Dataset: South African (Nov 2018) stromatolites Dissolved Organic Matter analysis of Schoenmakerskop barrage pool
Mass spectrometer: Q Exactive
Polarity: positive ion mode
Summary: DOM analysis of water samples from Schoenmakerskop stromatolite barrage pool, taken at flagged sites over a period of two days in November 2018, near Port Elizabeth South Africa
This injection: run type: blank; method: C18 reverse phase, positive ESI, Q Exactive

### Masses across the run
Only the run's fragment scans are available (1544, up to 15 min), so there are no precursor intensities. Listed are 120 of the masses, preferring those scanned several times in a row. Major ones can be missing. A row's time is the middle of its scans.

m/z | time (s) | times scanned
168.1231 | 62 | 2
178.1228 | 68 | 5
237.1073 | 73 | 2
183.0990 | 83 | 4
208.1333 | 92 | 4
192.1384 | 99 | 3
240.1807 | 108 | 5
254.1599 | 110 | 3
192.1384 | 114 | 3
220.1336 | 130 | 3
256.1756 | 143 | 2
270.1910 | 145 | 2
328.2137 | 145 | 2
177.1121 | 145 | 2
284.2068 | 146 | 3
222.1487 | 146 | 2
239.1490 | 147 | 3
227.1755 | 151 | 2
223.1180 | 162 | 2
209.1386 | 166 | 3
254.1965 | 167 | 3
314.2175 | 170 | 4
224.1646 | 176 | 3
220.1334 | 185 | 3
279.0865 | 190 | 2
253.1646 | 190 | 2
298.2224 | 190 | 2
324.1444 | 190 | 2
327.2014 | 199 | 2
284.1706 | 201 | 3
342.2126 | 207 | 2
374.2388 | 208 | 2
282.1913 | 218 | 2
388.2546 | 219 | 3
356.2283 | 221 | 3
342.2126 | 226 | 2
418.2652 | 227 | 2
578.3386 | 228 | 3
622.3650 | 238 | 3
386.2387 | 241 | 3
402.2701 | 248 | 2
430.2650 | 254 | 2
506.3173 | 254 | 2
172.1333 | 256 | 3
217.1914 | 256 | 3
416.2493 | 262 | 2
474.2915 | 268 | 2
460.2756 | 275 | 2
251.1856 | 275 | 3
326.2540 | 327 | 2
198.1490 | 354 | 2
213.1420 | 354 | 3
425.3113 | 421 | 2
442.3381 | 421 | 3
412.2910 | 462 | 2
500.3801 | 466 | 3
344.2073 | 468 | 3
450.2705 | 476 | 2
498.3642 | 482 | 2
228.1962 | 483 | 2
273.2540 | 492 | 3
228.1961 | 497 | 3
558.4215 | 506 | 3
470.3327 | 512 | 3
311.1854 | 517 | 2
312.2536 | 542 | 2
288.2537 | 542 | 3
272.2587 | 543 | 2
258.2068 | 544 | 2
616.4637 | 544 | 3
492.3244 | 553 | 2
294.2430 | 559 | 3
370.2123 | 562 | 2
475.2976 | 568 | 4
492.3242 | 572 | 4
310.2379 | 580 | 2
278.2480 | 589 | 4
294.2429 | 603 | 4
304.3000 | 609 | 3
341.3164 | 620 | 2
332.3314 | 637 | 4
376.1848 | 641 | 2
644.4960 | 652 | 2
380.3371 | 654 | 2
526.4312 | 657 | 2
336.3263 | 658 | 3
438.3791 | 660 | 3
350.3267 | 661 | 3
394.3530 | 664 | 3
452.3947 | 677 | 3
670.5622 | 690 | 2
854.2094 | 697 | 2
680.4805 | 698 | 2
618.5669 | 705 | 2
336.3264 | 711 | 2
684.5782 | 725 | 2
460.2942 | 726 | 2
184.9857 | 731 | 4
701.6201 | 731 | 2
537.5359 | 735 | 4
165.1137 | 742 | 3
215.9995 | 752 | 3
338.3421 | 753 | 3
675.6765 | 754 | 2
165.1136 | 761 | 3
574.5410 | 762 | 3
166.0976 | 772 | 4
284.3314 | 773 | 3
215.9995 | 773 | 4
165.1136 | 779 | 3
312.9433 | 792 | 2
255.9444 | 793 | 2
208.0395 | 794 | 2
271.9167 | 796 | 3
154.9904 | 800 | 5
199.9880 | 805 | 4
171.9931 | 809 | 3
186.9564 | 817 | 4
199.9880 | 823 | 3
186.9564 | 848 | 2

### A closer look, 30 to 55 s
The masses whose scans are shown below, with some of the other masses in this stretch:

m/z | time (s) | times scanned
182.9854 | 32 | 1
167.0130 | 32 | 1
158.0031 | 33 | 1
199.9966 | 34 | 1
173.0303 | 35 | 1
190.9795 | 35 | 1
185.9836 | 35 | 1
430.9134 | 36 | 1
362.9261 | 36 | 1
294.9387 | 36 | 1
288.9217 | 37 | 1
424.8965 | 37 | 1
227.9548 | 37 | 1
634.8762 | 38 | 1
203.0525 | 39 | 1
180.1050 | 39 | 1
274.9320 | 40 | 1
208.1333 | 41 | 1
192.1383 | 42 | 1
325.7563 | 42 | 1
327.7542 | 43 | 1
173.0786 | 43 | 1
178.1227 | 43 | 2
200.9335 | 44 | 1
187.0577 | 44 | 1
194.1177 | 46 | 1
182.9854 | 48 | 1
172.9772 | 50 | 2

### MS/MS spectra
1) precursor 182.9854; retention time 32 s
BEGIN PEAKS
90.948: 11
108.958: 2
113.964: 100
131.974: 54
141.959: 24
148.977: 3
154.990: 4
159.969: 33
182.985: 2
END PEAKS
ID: Likely inorganic or metal-containing ion. (p = 0.80)

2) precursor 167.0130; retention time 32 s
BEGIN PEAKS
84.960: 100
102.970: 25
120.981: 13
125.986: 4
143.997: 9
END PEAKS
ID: Likely inorganic or metal-containing ion. (p = 0.80)

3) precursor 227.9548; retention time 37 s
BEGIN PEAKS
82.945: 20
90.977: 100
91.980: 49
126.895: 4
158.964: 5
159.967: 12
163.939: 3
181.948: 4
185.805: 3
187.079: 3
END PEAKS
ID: Likely inorganic or metal-containing ion. (p = 0.80)

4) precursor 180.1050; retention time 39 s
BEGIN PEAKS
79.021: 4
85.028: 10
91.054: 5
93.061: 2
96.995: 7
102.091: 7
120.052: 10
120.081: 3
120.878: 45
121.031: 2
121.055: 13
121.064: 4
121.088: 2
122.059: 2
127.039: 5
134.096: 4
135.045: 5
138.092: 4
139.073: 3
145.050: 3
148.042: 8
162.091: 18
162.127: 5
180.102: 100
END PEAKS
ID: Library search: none. No formula scored well. Low-mass fragments fit 102.091 C5H12NO+.

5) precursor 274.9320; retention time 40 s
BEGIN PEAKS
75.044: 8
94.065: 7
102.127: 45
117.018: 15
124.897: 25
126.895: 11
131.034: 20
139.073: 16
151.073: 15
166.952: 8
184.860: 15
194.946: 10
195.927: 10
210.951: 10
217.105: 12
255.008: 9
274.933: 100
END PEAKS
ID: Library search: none. No formula scored well.

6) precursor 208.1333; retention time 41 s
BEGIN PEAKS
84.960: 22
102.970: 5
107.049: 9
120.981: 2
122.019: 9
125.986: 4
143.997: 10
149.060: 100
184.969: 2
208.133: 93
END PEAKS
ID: The ion is C12H18NO2+. This scan alone may not settle the call. (p = 0.98).
Fragment ions: 107.049 C7H7O+ (C5H11NO lost); 149.060 C9H9O2+ (C3H9N lost); 208.133 precursor
Chance of each structure for C12H17NO2 [M]+: Phenylalanine betaine, C[N+](C)(C)C(Cc1ccccc1)C(=O)[O-] 11%; not listed 89%

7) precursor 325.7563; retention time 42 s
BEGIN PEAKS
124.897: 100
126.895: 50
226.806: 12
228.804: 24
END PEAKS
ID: Likely inorganic or metal-containing ion. (p = 0.80)

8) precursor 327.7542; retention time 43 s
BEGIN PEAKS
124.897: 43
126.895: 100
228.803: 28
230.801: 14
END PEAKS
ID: Likely inorganic or metal-containing ion. (p = 0.80)

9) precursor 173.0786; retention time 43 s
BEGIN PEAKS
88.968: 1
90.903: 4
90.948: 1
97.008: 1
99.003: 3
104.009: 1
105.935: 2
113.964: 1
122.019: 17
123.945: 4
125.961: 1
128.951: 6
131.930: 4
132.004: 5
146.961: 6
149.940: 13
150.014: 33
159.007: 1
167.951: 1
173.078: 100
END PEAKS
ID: Ion formula probably C6H14NaO4+. This spectrum alone may not be enough to confirm it.

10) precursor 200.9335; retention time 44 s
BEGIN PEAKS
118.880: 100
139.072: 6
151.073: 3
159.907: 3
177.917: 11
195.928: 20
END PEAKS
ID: Likely inorganic or metal-containing ion. (p = 0.80)

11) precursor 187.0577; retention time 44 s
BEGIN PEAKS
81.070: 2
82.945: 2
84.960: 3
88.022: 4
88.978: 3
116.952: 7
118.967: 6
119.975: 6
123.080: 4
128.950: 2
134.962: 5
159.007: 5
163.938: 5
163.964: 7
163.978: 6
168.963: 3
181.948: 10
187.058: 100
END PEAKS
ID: Ion formula probably C6H12NaO5+. This scan alone may not settle the call.

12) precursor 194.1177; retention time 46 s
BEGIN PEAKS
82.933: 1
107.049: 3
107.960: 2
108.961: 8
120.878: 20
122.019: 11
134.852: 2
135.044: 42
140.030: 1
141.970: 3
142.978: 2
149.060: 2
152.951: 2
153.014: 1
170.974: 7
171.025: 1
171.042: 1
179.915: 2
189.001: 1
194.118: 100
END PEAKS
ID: The ion is C11H16NO2+.

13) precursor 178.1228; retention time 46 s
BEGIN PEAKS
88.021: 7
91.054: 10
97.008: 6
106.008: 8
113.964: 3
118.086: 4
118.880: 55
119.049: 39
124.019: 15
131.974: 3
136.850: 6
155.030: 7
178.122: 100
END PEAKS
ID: Ion formula probably C11H16NO+.

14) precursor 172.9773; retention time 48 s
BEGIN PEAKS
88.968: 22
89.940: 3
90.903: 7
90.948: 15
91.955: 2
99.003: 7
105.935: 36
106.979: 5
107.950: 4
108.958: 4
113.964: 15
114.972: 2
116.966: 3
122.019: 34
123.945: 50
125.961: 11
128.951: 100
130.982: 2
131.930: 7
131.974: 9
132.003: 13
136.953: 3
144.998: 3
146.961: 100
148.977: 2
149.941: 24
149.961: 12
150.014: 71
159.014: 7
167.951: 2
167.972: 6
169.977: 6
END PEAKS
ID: Likely inorganic or metal-containing ion. (p = 0.80)

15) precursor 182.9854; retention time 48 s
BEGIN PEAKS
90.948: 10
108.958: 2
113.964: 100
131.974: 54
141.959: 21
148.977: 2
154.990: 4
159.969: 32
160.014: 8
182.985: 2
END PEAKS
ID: Likely inorganic or metal-containing ion. (p = 0.80)

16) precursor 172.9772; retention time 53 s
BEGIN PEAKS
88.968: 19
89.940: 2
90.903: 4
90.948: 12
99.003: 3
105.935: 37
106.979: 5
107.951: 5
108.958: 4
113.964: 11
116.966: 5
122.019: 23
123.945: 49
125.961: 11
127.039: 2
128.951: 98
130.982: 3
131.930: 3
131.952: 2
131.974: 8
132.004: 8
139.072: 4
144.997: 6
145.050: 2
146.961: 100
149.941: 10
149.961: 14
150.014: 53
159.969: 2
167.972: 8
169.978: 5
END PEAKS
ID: Likely inorganic or metal-containing ion. (p = 0.80)

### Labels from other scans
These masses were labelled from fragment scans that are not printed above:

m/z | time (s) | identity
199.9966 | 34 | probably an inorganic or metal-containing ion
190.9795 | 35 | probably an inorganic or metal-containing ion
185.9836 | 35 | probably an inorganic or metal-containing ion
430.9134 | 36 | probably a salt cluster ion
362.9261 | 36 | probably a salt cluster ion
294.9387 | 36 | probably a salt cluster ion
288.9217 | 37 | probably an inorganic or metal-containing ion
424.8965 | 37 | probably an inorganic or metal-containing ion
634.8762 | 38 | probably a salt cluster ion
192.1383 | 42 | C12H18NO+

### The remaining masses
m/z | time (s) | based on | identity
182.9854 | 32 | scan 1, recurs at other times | probably an inorganic or metal-containing ion (perhaps background, or a peak's tail)
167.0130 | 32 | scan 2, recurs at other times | probably an inorganic or metal-containing ion (perhaps background, or a peak's tail)
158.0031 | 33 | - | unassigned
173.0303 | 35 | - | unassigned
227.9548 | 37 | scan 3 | probably an inorganic or metal-containing ion
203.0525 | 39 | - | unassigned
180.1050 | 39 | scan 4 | unassigned
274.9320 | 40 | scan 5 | unassigned
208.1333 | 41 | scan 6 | probably C12H18NO2+
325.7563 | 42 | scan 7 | probably an inorganic or metal-containing ion
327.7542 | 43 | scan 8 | probably an inorganic or metal-containing ion
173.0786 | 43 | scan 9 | tentatively C6H14NaO4+
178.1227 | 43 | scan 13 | tentatively C11H16NO+
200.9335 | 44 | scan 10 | probably an inorganic or metal-containing ion
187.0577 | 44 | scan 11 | tentatively C6H12NaO5+
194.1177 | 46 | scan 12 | probably C11H16NO2+
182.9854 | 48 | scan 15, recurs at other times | probably an inorganic or metal-containing ion (perhaps background, or a peak's tail)
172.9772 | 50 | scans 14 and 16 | probably an inorganic or metal-containing ion